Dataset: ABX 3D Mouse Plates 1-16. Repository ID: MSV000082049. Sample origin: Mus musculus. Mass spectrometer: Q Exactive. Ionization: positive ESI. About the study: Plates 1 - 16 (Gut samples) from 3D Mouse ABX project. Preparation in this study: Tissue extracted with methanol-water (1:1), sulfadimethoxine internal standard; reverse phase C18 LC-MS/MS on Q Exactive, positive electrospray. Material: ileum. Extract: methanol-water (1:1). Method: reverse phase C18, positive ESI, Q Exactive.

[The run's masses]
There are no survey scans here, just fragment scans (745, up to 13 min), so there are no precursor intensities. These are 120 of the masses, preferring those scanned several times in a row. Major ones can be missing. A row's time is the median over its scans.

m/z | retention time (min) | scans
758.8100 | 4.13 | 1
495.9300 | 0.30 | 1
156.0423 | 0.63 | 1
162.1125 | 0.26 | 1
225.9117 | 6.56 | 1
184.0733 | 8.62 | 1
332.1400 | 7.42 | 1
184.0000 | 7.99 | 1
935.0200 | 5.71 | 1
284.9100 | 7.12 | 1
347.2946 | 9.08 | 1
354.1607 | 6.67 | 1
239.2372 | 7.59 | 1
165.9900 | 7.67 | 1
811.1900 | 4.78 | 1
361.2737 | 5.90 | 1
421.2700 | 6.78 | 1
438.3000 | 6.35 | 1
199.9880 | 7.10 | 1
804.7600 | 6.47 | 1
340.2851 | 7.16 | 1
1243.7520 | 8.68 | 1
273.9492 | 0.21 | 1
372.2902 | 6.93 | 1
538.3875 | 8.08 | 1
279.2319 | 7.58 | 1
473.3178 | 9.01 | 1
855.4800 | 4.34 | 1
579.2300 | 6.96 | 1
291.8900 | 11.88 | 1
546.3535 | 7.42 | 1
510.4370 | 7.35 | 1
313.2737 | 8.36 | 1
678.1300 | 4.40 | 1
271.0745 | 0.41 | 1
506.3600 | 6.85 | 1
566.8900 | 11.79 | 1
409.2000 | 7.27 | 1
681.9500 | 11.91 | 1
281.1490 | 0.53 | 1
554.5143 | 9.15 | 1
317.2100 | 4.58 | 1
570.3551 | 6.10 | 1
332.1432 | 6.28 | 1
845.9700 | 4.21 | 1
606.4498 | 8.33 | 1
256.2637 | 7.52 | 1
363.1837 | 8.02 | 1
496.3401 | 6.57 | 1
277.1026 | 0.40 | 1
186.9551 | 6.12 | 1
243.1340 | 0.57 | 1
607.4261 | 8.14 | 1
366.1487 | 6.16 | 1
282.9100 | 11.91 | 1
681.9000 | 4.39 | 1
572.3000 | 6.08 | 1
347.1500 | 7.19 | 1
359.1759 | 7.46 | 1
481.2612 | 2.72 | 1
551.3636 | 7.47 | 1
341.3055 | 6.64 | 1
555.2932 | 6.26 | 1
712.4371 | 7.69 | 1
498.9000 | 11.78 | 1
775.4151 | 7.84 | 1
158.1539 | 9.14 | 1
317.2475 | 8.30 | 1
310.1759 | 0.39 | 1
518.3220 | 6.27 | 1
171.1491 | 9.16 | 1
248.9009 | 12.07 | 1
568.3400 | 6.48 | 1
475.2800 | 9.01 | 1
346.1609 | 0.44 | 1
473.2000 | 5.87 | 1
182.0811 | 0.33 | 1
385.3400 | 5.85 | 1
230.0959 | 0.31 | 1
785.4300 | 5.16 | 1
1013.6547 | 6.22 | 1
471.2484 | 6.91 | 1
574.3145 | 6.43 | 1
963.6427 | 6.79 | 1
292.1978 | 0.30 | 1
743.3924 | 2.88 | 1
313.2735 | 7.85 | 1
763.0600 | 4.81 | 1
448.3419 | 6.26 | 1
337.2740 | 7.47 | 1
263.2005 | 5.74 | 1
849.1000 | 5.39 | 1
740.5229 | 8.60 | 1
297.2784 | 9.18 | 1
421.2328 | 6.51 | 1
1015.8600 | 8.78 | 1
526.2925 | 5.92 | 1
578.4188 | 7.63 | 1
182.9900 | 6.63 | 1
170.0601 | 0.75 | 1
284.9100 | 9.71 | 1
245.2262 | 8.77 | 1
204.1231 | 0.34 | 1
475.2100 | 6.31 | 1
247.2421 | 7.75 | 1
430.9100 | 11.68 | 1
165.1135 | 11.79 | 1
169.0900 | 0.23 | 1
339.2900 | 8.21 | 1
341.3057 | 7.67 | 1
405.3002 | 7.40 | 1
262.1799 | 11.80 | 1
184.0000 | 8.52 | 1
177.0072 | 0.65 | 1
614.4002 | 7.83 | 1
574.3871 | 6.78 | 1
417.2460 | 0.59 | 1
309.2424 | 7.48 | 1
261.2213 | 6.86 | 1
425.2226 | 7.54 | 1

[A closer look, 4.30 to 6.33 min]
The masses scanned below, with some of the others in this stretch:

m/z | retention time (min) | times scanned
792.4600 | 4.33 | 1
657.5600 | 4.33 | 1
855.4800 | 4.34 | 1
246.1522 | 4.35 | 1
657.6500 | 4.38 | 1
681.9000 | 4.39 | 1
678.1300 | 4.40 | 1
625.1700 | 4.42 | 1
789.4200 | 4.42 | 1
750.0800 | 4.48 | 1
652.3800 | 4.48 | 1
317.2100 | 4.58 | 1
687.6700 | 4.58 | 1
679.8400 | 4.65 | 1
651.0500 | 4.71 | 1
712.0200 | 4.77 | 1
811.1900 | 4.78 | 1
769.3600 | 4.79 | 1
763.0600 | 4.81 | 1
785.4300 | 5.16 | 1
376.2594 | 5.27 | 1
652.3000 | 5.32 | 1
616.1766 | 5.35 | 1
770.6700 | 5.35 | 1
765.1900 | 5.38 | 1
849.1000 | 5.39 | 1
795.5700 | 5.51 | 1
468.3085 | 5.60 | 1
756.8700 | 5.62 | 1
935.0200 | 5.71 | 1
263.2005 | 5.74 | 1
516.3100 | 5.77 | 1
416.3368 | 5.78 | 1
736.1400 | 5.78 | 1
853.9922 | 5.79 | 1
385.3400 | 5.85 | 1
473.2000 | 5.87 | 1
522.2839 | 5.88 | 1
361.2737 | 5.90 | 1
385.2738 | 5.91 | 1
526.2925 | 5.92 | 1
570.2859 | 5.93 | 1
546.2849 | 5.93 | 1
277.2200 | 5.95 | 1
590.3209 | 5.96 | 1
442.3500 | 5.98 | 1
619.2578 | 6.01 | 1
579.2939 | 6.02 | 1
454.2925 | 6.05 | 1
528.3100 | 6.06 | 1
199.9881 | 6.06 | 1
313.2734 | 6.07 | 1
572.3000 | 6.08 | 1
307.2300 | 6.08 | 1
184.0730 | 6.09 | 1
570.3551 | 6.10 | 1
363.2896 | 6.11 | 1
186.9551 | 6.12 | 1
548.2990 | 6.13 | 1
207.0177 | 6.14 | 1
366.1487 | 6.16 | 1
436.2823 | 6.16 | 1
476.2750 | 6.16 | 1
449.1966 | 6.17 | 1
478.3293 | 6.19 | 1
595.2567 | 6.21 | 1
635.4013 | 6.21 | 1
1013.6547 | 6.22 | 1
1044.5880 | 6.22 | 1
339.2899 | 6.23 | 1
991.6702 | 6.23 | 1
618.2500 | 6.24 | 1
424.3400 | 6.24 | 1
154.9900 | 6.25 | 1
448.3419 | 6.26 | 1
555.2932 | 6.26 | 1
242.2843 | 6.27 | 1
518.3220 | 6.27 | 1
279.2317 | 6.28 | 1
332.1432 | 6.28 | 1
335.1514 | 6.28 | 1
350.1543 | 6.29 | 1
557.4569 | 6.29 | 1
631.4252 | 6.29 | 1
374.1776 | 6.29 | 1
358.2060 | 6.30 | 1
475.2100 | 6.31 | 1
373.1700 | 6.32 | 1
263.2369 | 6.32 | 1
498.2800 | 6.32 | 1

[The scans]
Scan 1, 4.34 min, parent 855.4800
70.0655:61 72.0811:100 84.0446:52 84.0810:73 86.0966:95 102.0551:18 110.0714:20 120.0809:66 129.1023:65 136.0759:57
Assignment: Low-mass fragments fit 129.1023 C6H13N2O+, 120.0809 C8H10N+, 86.0966 C5H12N+, 84.0810 C5H10N+, 72.0811 C4H10N+. Formula: undetermined. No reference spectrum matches.

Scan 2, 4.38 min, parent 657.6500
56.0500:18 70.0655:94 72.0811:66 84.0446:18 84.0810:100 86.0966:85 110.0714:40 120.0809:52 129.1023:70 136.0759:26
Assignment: Low-mass fragments fit 129.1023 C6H13N2O+, 86.0966 C5H12N+, 84.0810 C5H10N+, 72.0811 C4H10N+, 70.0655 C4H8N+. Ranked ion formulas (unconfirmed): C40H85N2O4+ 0.36. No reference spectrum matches.

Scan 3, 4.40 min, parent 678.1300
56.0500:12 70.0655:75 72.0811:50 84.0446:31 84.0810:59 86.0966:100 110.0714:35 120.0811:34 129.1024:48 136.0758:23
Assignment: Low-mass fragments fit 129.1024 C6H13N2O+, 86.0966 C5H12N+, 84.0810 C5H10N+, 72.0811 C4H10N+, 70.0655 C4H8N+. Formula: undetermined. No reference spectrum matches.

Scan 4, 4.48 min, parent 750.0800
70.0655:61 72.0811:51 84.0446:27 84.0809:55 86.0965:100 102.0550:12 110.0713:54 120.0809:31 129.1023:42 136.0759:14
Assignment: Low-mass fragments fit 110.0713 C5H8N3+, 86.0965 C5H12N+, 84.0809 C5H10N+, 72.0811 C4H10N+, 70.0655 C4H8N+. Formula: undetermined. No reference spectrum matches.

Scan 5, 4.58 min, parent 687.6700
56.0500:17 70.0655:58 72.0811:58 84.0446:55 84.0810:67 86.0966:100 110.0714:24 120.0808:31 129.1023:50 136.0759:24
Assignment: Low-mass fragments fit 86.0966 C5H12N+, 84.0810 C5H10N+, 84.0446 C4H6NO+, 72.0811 C4H10N+, 70.0655 C4H8N+. Formula: undetermined. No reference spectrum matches.

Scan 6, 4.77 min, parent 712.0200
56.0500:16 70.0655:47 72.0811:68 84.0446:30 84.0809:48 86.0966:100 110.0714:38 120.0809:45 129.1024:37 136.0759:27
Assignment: Low-mass fragments fit 120.0809 C8H10N+, 86.0966 C5H12N+, 84.0809 C5H10N+, 72.0811 C4H10N+, 70.0655 C4H8N+. Formula: undetermined. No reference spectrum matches.

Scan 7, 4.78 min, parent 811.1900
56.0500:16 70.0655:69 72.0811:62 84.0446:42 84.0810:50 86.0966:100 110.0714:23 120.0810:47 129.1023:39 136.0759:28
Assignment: Low-mass fragments fit 120.0810 C8H10N+, 86.0966 C5H12N+, 84.0810 C5H10N+, 72.0811 C4H10N+, 70.0655 C4H8N+. Formula: undetermined. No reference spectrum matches.

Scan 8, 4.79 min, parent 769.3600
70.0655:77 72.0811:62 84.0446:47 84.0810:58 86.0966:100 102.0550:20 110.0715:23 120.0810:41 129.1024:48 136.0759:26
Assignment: Low-mass fragments fit 129.1024 C6H13N2O+, 86.0966 C5H12N+, 84.0810 C5H10N+, 72.0811 C4H10N+, 70.0655 C4H8N+. Formula: undetermined. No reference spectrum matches.

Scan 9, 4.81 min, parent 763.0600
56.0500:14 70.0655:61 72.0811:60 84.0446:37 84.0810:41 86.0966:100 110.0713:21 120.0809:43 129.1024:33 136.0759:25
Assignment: Low-mass fragments fit 120.0809 C8H10N+, 86.0966 C5H12N+, 84.0810 C5H10N+, 72.0811 C4H10N+, 70.0655 C4H8N+. Formula: undetermined. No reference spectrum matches.

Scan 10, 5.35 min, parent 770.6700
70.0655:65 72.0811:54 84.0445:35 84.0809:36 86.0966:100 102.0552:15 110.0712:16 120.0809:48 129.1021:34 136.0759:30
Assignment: Low-mass fragments fit 120.0809 C8H10N+, 86.0966 C5H12N+, 84.0809 C5H10N+, 72.0811 C4H10N+, 70.0655 C4H8N+. Formula: undetermined. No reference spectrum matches.

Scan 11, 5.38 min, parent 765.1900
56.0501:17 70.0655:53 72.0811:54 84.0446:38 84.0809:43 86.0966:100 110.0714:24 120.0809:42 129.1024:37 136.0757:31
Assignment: Low-mass fragments fit 120.0809 C8H10N+, 86.0966 C5H12N+, 84.0809 C5H10N+, 72.0811 C4H10N+, 70.0655 C4H8N+. Formula: undetermined. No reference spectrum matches.

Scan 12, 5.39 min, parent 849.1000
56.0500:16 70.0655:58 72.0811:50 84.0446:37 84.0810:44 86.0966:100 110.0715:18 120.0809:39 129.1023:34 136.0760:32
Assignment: Low-mass fragments fit 120.0809 C8H10N+, 86.0966 C5H12N+, 84.0810 C5H10N+, 72.0811 C4H10N+, 70.0655 C4H8N+. Formula: undetermined. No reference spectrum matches.

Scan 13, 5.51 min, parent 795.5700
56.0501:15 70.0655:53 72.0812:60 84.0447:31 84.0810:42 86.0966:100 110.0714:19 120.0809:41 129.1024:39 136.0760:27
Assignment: Low-mass fragments fit 120.0809 C8H10N+, 86.0966 C5H12N+, 84.0810 C5H10N+, 72.0812 C4H10N+, 70.0655 C4H8N+. Formula: undetermined. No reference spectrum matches.

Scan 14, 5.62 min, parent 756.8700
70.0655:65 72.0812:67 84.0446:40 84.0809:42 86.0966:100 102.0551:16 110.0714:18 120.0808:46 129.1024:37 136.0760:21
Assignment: Low-mass fragments fit 120.0808 C8H10N+, 86.0966 C5H12N+, 84.0809 C5H10N+, 72.0812 C4H10N+, 70.0655 C4H8N+. Formula: undetermined. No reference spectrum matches.

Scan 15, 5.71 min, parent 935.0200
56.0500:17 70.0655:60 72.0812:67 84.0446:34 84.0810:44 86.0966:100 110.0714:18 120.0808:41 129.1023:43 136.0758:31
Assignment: Low-mass fragments fit 129.1023 C6H13N2O+, 86.0966 C5H12N+, 84.0810 C5H10N+, 72.0812 C4H10N+, 70.0655 C4H8N+. Formula: undetermined. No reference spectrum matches.

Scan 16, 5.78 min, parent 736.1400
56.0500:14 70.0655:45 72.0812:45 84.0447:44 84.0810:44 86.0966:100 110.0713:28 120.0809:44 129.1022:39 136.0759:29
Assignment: Low-mass fragments fit 86.0966 C5H12N+, 84.0810 C5H10N+, 84.0447 C4H6NO+, 72.0812 C4H10N+, 70.0655 C4H8N+. Formula: undetermined. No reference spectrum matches.

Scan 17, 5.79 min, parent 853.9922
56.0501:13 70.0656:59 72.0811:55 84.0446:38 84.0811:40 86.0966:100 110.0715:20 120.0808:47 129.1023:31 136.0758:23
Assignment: Low-mass fragments fit 120.0808 C8H10N+, 86.0966 C5H12N+, 84.0811 C5H10N+, 72.0811 C4H10N+, 70.0656 C4H8N+. Formula: undetermined. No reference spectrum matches.

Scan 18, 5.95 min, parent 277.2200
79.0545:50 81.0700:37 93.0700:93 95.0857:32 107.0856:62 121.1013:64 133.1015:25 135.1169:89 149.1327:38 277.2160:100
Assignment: Ranked ion formulas (unconfirmed): C15H33O2S+ 0.18. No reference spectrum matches.

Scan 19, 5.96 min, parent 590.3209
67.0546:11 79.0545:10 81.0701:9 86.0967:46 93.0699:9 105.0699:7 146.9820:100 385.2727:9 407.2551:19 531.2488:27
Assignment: Losses from the precursor: C3H9N to 531.2488. Assigned ions: 531.2488 C27H41NaO7P+, 146.9820 C2H5NaO4P+, 86.0967 C5H12N+, 67.0546 C5H7+. Tentatively the lipid LPC 22:6 (C30H50NO7P, [M+Na]+). Confidence 0.60.

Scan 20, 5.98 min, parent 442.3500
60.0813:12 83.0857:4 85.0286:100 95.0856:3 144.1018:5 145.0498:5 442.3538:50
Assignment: Low-mass fragments fit 145.0498 C6H9O4+, 85.0286 C4H5O2+, 60.0813 C3H10N+. Formula: undetermined. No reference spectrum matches.

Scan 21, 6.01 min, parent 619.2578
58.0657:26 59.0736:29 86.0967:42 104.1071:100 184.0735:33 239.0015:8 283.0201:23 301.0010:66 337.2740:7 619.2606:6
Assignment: Low-mass fragments fit 104.1071 C5H14NO+, 86.0967 C5H12N+, 58.0657 C3H8N+. Formula: undetermined. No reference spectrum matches.

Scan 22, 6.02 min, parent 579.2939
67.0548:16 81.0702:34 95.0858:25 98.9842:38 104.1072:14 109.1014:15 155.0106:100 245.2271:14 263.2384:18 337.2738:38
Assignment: Tentative composition C27H48O11P+. Confidence 0.81. Class: Glycerophospholipids.

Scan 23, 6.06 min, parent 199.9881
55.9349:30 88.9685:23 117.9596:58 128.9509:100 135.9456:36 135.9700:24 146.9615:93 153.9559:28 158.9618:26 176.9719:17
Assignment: Reads as inorganic or metal-containing ion. Confidence 0.80.

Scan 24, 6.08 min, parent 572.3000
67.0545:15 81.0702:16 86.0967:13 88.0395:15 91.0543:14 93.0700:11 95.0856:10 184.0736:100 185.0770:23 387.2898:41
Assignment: Assigned product ions: 387.2898 C25H39O3+, 184.0736 C5H15NO4P+, 88.0395 C3H6NO2+, 81.0702 C6H9+. Tentatively the lipid LPS 22:5 (C28H46NO9P, [M+H]+). Confidence 0.64.

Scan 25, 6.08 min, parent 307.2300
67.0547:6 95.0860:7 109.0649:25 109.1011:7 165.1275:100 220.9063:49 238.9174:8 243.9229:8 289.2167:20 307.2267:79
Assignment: Low-mass fragments fit 95.0860 C7H11+, 67.0547 C5H7+. Formula: undetermined. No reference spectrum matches.

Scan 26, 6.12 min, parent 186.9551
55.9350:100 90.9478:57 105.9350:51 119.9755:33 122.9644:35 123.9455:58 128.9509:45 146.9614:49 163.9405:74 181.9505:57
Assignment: Reads as inorganic or metal-containing ion. Confidence 0.80.

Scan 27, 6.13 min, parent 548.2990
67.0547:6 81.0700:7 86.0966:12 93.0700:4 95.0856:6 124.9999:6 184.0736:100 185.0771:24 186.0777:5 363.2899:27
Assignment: Assigned ions: 363.2899 C23H39O3+, 184.0736 C5H15NO4P+, 124.9999 C2H6O4P+, 86.0966 C5H12N+, 81.0700 C6H9+, 67.0547 C5H7+. Tentatively the lipid LPS 20:3 (C26H46NO9P, [M+H]+). Confidence 0.50.

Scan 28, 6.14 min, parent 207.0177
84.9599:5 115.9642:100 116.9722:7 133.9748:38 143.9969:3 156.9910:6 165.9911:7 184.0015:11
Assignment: Reads as inorganic or metal-containing ion. This scan alone may not settle the call. Confidence 0.78.

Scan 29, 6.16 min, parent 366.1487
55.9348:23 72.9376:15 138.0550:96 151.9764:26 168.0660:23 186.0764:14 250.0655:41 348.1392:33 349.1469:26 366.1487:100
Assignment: Losses from the precursor: H2O to 348.1392. Tentative composition C17H24N3O4S+. Confidence 0.54.

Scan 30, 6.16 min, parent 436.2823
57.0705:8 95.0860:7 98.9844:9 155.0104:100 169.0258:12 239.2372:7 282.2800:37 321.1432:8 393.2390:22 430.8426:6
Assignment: Peaks explained: 282.2800 C18H36NO+, 169.0258 C4H10O5P+, 155.0104 C3H8O5P+, 98.9844 H4O4P+, 95.0860 C7H11+, 57.0705 C4H9+. Probably LPE 16:0, C21H44NO7P, as [M+H-H2O]+. Confidence 0.70.

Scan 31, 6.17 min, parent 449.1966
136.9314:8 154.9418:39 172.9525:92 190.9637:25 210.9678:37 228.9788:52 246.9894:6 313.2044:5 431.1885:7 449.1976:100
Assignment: Ranked ion formulas (unconfirmed): C22H34NaO6S+ 0.11. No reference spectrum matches.

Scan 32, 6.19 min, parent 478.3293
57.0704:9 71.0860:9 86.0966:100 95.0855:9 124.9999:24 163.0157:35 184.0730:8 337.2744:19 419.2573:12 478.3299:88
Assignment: Losses from the precursor: C3H9N to 419.2573. Fragment formulas: 337.2744 C21H37O3+, 163.0157 C5H8O4P+, 124.9999 C2H6O4P+, 86.0966 C5H12N+. Probably LPC 16:0, C24H50NO7P, as [M+H-H2O]+. Confidence 0.80.

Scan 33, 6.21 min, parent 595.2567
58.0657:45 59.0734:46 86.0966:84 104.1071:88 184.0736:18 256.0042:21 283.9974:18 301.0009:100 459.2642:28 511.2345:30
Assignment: Low-mass fragments fit 104.1071 C5H14NO+, 86.0966 C5H12N+, 58.0657 C3H8N+. Formula: undetermined. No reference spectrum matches.

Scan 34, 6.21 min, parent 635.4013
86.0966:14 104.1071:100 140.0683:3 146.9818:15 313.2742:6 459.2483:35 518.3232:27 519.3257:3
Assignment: Low-mass fragments fit 104.1071 C5H14NO+, 86.0966 C5H12N+. Formula: undetermined. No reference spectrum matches.

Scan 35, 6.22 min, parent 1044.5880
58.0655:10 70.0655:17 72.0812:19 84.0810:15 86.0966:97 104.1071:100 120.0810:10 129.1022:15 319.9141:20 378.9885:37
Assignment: Low-mass fragments fit 104.1071 C5H14NO+, 86.0966 C5H12N+, 84.0810 C5H10N+, 72.0812 C4H10N+, 70.0655 C4H8N+. Formula: undetermined. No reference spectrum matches.

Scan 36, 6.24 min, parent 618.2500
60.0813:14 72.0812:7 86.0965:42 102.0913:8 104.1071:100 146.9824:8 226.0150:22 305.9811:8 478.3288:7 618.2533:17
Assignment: Low-mass fragments fit 104.1071 C5H14NO+, 102.0913 C5H12NO+, 86.0965 C5H12N+, 72.0812 C4H10N+, 60.0813 C3H10N+. Formula: undetermined. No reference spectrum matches.

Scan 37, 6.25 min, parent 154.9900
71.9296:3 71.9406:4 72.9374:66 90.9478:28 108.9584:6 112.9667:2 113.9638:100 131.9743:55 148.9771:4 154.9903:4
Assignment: Reads as inorganic or metal-containing ion. Confidence 0.80.

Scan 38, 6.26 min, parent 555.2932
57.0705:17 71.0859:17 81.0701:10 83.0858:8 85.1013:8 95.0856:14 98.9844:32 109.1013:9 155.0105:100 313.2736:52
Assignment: Assigned ions: 313.2736 C19H37O3+, 155.0105 C3H8O5P+, 98.9844 H4O4P+, 71.0859 C5H11+. Probably LPI 16:0, C25H49O12P, as [M+H-H2O]+. Confidence 0.82.

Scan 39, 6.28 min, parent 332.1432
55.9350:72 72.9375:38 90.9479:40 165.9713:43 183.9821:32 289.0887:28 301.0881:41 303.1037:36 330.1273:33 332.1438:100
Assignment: Likely iron adduct ion: FeC18H28O2+. Confidence 0.89.

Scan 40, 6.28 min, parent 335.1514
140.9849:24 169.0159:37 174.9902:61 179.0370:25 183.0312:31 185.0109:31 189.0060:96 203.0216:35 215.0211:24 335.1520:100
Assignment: Likely nickel adduct ion: NiC16H27N3O+. Confidence 0.84.

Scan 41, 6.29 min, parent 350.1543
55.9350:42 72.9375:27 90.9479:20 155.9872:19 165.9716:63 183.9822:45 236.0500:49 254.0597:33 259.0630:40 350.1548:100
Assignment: Likely iron adduct ion: FeC18H30O3+. Confidence 0.92.

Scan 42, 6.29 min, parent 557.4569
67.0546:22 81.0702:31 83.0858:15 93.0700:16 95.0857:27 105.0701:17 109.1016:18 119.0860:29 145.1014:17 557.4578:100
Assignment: Peaks explained: 119.0860 C9H11+, 81.0702 C6H9+. Tentative composition C36H61O4+. Confidence 0.70.

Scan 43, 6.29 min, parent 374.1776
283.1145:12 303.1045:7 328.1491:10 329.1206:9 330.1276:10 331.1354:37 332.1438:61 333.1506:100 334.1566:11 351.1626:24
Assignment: Reads as metal adduct ion. Confidence 0.58.

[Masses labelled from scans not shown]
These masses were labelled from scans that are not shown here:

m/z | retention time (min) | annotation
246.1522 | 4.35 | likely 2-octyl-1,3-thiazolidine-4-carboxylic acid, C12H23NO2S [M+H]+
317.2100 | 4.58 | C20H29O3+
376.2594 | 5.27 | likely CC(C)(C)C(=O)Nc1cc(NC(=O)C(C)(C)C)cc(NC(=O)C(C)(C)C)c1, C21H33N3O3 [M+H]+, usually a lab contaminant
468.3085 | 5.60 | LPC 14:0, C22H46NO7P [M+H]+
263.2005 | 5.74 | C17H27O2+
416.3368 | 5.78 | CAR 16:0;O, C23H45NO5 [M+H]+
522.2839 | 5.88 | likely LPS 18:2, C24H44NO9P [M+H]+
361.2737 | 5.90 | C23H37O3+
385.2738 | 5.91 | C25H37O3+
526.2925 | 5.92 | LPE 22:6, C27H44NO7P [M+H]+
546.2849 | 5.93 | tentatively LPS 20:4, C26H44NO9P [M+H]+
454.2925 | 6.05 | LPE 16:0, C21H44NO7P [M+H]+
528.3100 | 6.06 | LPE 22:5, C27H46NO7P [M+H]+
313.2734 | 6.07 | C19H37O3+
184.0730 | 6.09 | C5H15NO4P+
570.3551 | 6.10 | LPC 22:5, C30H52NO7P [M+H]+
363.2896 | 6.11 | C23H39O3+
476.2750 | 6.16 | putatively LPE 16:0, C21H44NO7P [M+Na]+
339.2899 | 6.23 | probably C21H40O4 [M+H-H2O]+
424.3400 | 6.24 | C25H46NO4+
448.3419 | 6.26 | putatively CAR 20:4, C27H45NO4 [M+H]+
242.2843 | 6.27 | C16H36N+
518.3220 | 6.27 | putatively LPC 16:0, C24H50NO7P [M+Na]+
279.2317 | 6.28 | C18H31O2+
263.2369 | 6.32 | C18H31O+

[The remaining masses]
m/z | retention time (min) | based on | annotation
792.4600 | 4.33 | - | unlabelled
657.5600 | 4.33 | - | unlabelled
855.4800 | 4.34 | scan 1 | unlabelled
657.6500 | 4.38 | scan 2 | unlabelled
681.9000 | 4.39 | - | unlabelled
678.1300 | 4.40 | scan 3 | unlabelled
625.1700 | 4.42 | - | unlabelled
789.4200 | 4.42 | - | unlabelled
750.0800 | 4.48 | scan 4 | unlabelled
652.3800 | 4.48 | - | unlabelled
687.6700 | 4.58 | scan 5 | unlabelled
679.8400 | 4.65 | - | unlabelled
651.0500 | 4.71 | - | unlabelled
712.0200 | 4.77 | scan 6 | unlabelled
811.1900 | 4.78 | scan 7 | unlabelled
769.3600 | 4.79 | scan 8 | unlabelled
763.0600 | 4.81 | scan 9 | unlabelled
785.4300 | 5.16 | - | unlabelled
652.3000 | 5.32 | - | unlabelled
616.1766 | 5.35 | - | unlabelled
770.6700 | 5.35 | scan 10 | unlabelled
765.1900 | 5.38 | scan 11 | unlabelled
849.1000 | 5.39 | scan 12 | unlabelled
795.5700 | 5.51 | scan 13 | unlabelled
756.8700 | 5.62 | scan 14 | unlabelled
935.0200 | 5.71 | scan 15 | unlabelled
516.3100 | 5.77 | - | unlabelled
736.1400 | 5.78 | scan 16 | unlabelled
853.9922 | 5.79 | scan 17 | unlabelled
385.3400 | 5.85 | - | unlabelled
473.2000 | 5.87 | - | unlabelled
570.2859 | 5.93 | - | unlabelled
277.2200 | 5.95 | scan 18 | unlabelled
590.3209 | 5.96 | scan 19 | tentatively LPC 22:6, C30H50NO7P [M+Na]+
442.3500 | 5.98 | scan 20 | unlabelled
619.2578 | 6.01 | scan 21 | unlabelled
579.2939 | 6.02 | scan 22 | tentatively C27H48O11P+
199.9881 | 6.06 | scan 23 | probably an inorganic or metal-containing ion
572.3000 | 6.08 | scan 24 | tentatively LPS 22:5, C28H46NO9P [M+H]+
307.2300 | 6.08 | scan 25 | unlabelled
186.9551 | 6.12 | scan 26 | probably an inorganic or metal-containing ion
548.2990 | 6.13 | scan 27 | tentatively LPS 20:3, C26H46NO9P [M+H]+
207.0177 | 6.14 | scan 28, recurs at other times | probably an inorganic or metal-containing ion (perhaps background, or a peak's tail)
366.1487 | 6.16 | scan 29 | tentatively C17H24N3O4S+
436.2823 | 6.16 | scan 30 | likely LPE 16:0, C21H44NO7P [M+H-H2O]+
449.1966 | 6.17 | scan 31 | unlabelled
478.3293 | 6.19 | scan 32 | likely LPC 16:0, C24H50NO7P [M+H-H2O]+
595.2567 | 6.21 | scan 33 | unlabelled
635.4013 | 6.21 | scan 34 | unlabelled
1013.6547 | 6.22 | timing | probably [2M+Na]+ of the molecule that gives 518.3220 (putatively LPC 16:0)
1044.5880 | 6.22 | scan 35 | unlabelled
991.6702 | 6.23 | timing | probably [2M+H]+ of the molecule that gives 518.3220 (putatively LPC 16:0)
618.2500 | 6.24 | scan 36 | unlabelled
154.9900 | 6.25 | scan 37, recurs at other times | probably an inorganic or metal-containing ion (perhaps background, or a peak's tail)
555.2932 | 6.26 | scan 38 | likely LPI 16:0, C25H49O12P [M+H-H2O]+
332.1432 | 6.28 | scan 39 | probably an iron adduct ion
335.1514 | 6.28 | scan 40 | probably a nickel adduct ion
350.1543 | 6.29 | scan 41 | probably an iron adduct ion
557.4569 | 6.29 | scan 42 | tentatively C36H61O4+
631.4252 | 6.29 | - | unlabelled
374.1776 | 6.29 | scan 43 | probably a metal adduct ion
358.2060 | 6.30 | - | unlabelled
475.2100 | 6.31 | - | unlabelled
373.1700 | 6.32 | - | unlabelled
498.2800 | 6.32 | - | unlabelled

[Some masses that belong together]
- At 6.27 min, 3 masses probably come from one molecule, putatively LPC 16:0 (C24H50NO7P): 518.3220 [M+Na]+, 991.6702 [2M+H]+ and 1013.6547 [2M+Na]+.